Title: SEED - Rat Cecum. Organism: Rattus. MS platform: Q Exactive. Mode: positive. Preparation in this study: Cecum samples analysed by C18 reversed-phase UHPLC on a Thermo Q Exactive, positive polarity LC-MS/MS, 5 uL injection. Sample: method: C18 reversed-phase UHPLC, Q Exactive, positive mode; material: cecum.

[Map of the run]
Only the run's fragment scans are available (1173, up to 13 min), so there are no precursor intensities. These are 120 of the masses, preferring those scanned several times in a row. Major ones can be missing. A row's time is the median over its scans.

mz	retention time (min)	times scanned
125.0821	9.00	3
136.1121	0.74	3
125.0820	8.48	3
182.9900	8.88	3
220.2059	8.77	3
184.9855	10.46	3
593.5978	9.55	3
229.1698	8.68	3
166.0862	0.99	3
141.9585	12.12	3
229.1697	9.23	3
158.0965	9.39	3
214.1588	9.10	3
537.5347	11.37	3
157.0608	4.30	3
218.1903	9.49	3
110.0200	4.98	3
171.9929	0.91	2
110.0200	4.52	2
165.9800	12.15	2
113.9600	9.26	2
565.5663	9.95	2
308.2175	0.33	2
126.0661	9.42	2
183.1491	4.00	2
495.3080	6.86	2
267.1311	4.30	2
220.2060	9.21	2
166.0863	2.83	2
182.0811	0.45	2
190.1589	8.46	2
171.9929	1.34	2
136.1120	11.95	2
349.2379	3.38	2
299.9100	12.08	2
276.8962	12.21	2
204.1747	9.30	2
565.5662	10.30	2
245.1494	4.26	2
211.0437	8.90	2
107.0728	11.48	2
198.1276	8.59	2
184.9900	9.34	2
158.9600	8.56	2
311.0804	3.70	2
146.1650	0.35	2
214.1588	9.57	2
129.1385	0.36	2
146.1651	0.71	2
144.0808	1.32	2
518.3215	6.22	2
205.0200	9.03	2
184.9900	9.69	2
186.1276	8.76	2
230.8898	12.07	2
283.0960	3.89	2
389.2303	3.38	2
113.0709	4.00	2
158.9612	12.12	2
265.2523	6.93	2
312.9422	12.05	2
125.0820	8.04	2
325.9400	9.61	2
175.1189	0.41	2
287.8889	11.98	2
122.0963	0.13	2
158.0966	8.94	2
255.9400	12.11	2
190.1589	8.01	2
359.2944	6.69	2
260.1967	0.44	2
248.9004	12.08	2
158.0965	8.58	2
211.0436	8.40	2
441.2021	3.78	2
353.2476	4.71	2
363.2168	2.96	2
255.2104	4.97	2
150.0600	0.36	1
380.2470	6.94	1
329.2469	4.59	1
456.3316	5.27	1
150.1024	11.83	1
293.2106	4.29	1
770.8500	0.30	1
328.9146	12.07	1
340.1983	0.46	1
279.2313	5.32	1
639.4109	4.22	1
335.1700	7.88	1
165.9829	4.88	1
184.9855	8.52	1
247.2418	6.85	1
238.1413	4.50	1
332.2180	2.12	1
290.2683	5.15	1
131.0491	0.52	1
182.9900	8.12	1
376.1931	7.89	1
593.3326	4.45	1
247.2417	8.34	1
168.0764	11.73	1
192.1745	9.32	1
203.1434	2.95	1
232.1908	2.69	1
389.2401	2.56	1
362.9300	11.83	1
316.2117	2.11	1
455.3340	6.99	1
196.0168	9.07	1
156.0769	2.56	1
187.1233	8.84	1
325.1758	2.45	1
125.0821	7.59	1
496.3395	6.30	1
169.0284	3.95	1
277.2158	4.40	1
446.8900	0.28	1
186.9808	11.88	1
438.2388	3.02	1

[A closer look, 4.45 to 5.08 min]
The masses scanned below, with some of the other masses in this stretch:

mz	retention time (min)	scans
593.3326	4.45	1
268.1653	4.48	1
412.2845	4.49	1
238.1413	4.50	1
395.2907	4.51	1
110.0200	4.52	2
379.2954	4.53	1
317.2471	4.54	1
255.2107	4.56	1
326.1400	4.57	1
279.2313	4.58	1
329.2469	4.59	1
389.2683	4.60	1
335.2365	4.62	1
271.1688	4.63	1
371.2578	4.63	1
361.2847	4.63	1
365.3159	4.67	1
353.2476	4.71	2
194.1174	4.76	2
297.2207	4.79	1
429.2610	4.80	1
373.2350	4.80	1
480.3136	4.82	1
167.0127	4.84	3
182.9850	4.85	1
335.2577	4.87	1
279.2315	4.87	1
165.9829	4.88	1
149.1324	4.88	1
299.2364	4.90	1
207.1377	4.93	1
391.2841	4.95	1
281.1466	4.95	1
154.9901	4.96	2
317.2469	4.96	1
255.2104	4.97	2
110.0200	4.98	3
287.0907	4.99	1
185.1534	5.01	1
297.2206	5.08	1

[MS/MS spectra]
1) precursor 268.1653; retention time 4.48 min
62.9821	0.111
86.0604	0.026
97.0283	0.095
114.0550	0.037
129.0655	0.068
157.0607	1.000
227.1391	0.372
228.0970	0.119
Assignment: Composition C13H22N3O3+; not identified further. This ion alone may not settle the call.
Peak formulas, by exact mass: 227.1391 = C11H19N2O3+ loss of C2H3N; 157.0607 = C6H9N2O3+; 129.0655 = C5H9N2O2+; 97.0283 = C5H5O2+

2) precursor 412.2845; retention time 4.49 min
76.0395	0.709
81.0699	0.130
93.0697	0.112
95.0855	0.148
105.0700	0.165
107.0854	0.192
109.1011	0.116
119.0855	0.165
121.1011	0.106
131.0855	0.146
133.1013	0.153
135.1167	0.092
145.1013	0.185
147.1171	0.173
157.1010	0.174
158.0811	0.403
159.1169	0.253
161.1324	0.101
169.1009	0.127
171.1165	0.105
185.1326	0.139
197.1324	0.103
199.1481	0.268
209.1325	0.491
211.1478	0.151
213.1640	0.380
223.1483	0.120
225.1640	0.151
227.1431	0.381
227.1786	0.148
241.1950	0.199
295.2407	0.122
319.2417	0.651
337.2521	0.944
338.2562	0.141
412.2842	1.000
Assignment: Composition C26H38NO3+; not identified further. Likely class: Steroids and steroid derivatives.
Peak formulas, by exact mass: 412.2842 = C26H38NO3+ precursor; 337.2521 = C24H33O+ loss of C2H5NO2; 319.2417 = C24H31+ loss of C2H7NO3; 241.1950 = C18H25+; 227.1786 = C17H23+; 227.1431 = C16H19O+; 225.1640 = C17H21+; 223.1483 = C17H19+; 213.1640 = C16H21+; 211.1478 = C16H19+; 209.1325 = C16H17+; 199.1481 = C15H19+; 197.1324 = C15H17+; 185.1326 = C14H17+; 171.1165 = C13H15+; 169.1009 = C13H13+; 161.1324 = C12H17+; 159.1169 = C12H15+; 158.0811 = C7H12NO3+; 157.1010 = C12H13+; 147.1171 = C11H15+; 145.1013 = C11H13+; 135.1167 = C10H15+; 133.1013 = C10H13+; 131.0855 = C10H11+; 121.1011 = C9H13+; 119.0855 = C9H11+; 109.1011 = C8H13+; 107.0854 = C8H11+; 105.0700 = C8H9+; 95.0855 = C7H11+; 93.0697 = C7H9+; 81.0699 = C6H9+; 76.0395 = C2H6NO2+

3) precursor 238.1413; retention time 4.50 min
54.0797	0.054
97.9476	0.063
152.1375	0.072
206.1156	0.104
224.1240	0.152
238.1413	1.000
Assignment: Tentative composition C11H21NNaO3+.

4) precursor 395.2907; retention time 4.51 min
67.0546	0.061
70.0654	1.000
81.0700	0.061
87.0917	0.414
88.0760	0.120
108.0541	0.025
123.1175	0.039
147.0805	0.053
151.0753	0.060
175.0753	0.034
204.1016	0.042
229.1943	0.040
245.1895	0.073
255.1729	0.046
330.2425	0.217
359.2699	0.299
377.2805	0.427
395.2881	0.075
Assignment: C22H39N2O4+; most likely C22H38N2O4 as [M+H]+. No structure assigned.
Peak formulas, by exact mass: 395.2881 = C22H39N2O4+ precursor; 377.2805 = C22H37N2O3+ loss of H2O; 359.2699 = C22H35N2O2+ loss of 2 H2O; 330.2425 = C21H32NO2+; 245.1895 = C17H25O+; 204.1016 = C12H14NO2+; 151.0753 = C9H11O2+; 147.0805 = C10H11O+; 88.0760 = C4H10NO+; 87.0917 = C4H11N2+; 81.0700 = C6H9+; 70.0654 = C4H8N+; 67.0546 = C5H7+

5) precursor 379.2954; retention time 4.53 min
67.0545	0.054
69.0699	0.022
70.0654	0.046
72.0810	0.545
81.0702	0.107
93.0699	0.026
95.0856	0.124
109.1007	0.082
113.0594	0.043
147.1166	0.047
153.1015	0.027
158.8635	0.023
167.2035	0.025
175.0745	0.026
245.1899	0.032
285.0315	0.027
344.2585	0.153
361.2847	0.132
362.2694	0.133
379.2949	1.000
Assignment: C22H39N2O3+; most likely C22H38N2O3 as [M+H]+. No structure assigned.
Peak formulas, by exact mass: 379.2949 = C22H39N2O3+ precursor; 362.2694 = C22H36NO3+ loss of NH3; 361.2847 = C22H37N2O2+ loss of H2O; 344.2585 = C22H34NO2+ loss of H2O + NH3; 245.1899 = C17H25O+; 175.0745 = C11H11O2+; 153.1015 = C8H13N2O+; 147.1166 = C11H15+; 113.0594 = C6H9O2+; 109.1007 = C8H13+; 95.0856 = C7H11+; 93.0699 = C7H9+; 81.0702 = C6H9+; 72.0810 = C4H10N+; 70.0654 = C4H8N+; 67.0545 = C5H7+

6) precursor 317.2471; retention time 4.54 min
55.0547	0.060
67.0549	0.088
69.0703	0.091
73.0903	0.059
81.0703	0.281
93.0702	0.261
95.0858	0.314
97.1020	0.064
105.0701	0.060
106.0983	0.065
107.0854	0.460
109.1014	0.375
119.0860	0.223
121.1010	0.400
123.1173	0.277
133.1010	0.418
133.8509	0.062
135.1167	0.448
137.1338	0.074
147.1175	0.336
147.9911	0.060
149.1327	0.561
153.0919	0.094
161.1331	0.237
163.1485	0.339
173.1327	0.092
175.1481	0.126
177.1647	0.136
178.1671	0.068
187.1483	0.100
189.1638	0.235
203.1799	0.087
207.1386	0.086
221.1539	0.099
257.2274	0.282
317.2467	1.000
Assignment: Composition C21H33O2+; not identified further.
Peak formulas, by exact mass: 317.2467 = C21H33O2+ precursor; 221.1539 = C14H21O2+ loss of C7H12; 207.1386 = C13H19O2+; 203.1799 = C15H23+; 189.1638 = C14H21+; 187.1483 = C14H19+; 177.1647 = C13H21+; 175.1481 = C13H19+; 173.1327 = C13H17+; 163.1485 = C12H19+; 161.1331 = C12H17+; 153.0919 = C9H13O2+; 149.1327 = C11H17+; 147.1175 = C11H15+; 135.1167 = C10H15+; 133.1010 = C10H13+; 123.1173 = C9H15+; 121.1010 = C9H13+; 119.0860 = C9H11+; 109.1014 = C8H13+; 107.0854 = C8H11+; 105.0701 = C8H9+; 97.1020 = C7H13+; 95.0858 = C7H11+; 93.0702 = C7H9+; 81.0703 = C6H9+; 69.0703 = C5H9+; 67.0549 = C5H7+; 55.0547 = C4H7+

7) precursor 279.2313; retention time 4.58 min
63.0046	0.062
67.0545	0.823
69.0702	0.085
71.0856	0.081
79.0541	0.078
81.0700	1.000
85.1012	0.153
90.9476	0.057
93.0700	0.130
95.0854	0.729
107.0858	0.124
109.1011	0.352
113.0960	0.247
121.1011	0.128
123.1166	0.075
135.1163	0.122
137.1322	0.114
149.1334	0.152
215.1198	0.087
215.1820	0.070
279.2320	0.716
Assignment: Composition C18H31O2+; not identified further. Likely class: Fatty Acyls.
Peak formulas, by exact mass: 279.2320 = C18H31O2+ precursor; 137.1322 = C10H17+; 135.1163 = C10H15+; 123.1166 = C9H15+; 121.1011 = C9H13+; 113.0960 = C7H13O+; 109.1011 = C8H13+; 107.0858 = C8H11+; 95.0854 = C7H11+; 93.0700 = C7H9+; 85.1012 = C6H13+; 81.0700 = C6H9+; 79.0541 = C6H7+; 71.0856 = C5H11+; 69.0702 = C5H9+; 67.0545 = C5H7+

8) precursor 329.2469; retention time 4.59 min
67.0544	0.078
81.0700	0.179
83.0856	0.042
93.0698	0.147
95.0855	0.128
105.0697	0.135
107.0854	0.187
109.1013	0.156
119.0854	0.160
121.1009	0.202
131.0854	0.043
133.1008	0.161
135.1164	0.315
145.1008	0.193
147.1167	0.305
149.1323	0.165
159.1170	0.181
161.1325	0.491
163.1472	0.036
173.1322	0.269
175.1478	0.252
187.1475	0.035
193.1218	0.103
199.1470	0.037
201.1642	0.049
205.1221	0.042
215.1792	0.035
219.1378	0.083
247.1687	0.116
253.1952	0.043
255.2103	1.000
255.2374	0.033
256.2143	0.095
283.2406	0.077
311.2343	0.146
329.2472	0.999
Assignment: Composition C22H33O2+; not identified further. Likely class: Steroids and steroid derivatives.
Peak formulas, by exact mass: 329.2472 = C22H33O2+ precursor; 255.2103 = C19H27+ loss of C3H6O2; 253.1952 = C19H25+ loss of C3H8O2; 247.1687 = C16H23O2+ loss of C6H10; 219.1378 = C14H19O2+; 205.1221 = C13H17O2+; 201.1642 = C15H21+; 193.1218 = C12H17O2+; 175.1478 = C13H19+; 173.1322 = C13H17+; 161.1325 = C12H17+; 159.1170 = C12H15+; 149.1323 = C11H17+; 147.1167 = C11H15+; 145.1008 = C11H13+; 135.1164 = C10H15+; 133.1008 = C10H13+; 131.0854 = C10H11+; 121.1009 = C9H13+; 119.0854 = C9H11+; 109.1013 = C8H13+; 107.0854 = C8H11+; 105.0697 = C8H9+; 95.0855 = C7H11+; 93.0698 = C7H9+; 83.0856 = C6H11+; 81.0700 = C6H9+; 67.0544 = C5H7+

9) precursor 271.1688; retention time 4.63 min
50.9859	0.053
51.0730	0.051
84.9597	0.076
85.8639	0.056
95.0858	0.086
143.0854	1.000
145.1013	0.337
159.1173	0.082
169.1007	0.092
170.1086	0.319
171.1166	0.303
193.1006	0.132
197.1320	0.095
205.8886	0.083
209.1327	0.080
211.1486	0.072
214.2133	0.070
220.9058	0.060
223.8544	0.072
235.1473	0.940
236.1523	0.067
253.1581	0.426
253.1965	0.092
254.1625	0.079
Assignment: Composition C18H23O2+; not identified further.
Peak formulas, by exact mass: 253.1581 = C18H21O+ loss of H2O; 235.1473 = C18H19+ loss of 2 H2O; 211.1486 = C16H19+ loss of C2H4O2; 209.1327 = C16H17+ loss of C2H6O2; 197.1320 = C15H17+ loss of C3H6O2; 193.1006 = C15H13+; 171.1166 = C13H15+; 170.1086 = C13H14+•; 169.1007 = C13H13+; 159.1173 = C12H15+; 145.1013 = C11H13+; 143.0854 = C11H11+; 95.0858 = C7H11+

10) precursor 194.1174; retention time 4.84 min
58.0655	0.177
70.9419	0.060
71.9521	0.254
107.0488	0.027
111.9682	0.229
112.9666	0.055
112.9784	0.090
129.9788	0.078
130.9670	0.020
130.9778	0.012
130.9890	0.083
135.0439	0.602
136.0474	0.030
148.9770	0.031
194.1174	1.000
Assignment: C11H16NO2+; most likely C11H16NO2 as [M]+. No structure assigned.
Possible structures for C11H16NO2 [M]+ (probability): (4-carboxyphenyl)methyl-trimethylazanium, C[N+](C)(C)Cc1ccc(C(=O)O)cc1, p=48%; (3-carboxyphenyl)methyl-trimethylazanium, C[N+](C)(C)Cc1cccc(C(=O)O)c1, p=3%; none of these, p=49%
Peak formulas, by exact mass: 194.1174 = C11H16NO2+ precursor; 135.0439 = C8H7O2+ loss of C3H9N; 107.0488 = C7H7O+ loss of C4H9NO; 58.0655 = C3H8N+

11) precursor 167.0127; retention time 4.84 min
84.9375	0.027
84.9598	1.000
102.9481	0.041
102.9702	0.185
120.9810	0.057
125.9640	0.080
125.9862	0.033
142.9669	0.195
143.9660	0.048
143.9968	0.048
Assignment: Reads as inorganic or metal-containing ion.

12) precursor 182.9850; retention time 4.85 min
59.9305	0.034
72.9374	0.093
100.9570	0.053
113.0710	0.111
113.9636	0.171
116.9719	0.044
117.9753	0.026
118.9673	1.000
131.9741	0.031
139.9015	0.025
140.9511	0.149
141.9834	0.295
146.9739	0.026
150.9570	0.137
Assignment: Reads as inorganic or metal-containing ion.

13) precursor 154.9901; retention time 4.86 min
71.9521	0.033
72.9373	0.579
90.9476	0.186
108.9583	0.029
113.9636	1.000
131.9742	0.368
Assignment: Reads as inorganic or metal-containing ion.

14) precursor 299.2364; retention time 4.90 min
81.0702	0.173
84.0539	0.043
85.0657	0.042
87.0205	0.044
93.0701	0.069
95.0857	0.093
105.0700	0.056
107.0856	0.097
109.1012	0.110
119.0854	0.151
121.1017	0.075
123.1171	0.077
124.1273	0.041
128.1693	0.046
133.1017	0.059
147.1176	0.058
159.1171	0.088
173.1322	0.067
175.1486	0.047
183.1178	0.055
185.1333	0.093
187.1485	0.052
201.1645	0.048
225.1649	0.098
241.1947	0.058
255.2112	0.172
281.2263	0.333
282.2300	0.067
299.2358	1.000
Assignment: [M+H-H2O]+ of C21H32O2; best candidate, uncertain: 5beta-pregnan-3,20-dione, CC(=O)C1CCC2C3CCC4CC(=O)CCC4(C)C3CCC12C.
Possible structures (probability): 5beta-pregnan-3,20-dione, CC(=O)C1CCC2C3CCC4CC(=O)CCC4(C)C3CCC12C as [M+H-H2O]+, p=62%; CC1=CCC2C3=C(CCC2(C)C1)C1(C)CCC(=O)CC1CC3 as [M+H]+, p=6%; C=C1CCCCC1=CC=C1CCCC2(C)C(C(C)=O)CCC12 as [M+H]+, p=5%; none of these, p=27%
Peak formulas, by exact mass: 299.2358 = C21H31O+ precursor; 281.2263 = C21H29+ loss of H2O; 255.2112 = C19H27+ loss of C2H4O; 241.1947 = C18H25+ loss of C3H6O; 201.1645 = C15H21+ loss of C6H10O; 187.1485 = C14H19+; 185.1333 = C14H17+; 175.1486 = C13H19+; 173.1322 = C13H17+; 159.1171 = C12H15+; 147.1176 = C11H15+; 133.1017 = C10H13+; 123.1171 = C9H15+; 121.1017 = C9H13+; 119.0854 = C9H11+; 109.1012 = C8H13+; 107.0856 = C8H11+; 105.0700 = C8H9+; 95.0857 = C7H11+; 93.0701 = C7H9+; 85.0657 = C5H9O+; 81.0702 = C6H9+

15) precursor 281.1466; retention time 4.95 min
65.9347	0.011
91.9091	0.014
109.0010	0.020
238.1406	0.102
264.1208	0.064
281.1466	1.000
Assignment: Composition C12H22N2NaO4+; not identified further.
Peak formulas, by exact mass: 281.1466 = C12H22N2NaO4+ precursor; 264.1208 = C12H19NNaO4+ loss of NH3; 238.1406 = C11H21NNaO3+ loss of HNCO; 109.0010 = C2H2N2NaO2+

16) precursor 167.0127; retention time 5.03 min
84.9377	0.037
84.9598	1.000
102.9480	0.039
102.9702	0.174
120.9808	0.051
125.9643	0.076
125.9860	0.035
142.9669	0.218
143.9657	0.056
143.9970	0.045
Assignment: Reads as inorganic or metal-containing ion.

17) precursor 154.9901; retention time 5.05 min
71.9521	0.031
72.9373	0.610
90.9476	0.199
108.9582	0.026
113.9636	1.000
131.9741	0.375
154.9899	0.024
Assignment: Reads as inorganic or metal-containing ion.

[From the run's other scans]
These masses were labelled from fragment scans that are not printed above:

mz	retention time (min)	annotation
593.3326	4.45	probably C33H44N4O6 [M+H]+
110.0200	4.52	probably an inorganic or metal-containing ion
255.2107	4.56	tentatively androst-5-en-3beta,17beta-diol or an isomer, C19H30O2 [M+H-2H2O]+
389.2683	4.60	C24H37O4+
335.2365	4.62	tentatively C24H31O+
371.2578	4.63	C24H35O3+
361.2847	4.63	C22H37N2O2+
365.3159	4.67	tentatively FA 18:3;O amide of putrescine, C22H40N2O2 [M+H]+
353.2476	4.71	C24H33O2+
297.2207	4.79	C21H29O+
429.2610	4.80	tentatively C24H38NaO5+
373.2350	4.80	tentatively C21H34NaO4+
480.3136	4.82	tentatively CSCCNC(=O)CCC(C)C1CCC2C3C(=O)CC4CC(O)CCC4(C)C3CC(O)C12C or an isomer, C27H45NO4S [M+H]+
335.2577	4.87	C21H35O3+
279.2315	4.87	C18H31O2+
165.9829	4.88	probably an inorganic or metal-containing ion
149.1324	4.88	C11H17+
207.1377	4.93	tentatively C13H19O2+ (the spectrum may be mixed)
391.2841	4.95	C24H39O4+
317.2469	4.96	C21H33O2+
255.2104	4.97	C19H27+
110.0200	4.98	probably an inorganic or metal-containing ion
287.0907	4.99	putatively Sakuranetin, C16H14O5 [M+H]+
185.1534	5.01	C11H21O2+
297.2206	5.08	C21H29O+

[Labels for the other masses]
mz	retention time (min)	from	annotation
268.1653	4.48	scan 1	probably C13H22N3O3+
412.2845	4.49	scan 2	C26H38NO3+
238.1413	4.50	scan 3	tentatively C11H21NNaO3+
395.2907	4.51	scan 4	probably C22H38N2O4 [M+H]+
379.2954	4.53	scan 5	probably C22H38N2O3 [M+H]+
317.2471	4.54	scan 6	C21H33O2+
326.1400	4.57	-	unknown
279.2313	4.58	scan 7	C18H31O2+
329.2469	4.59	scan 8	C22H33O2+
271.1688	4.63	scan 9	C18H23O2+
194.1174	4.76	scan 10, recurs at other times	probably C11H16NO2 [M]+ (perhaps background, or a peak's tail)
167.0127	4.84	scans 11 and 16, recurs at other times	probably an inorganic or metal-containing ion (perhaps background, or a peak's tail)
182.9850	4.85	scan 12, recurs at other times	probably an inorganic or metal-containing ion (perhaps background, or a peak's tail)
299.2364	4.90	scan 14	tentatively 5beta-pregnan-3,20-dione, C21H32O2 [M+H-H2O]+
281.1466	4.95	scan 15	C12H22N2NaO4+
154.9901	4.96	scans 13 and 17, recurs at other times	probably an inorganic or metal-containing ion (perhaps background, or a peak's tail)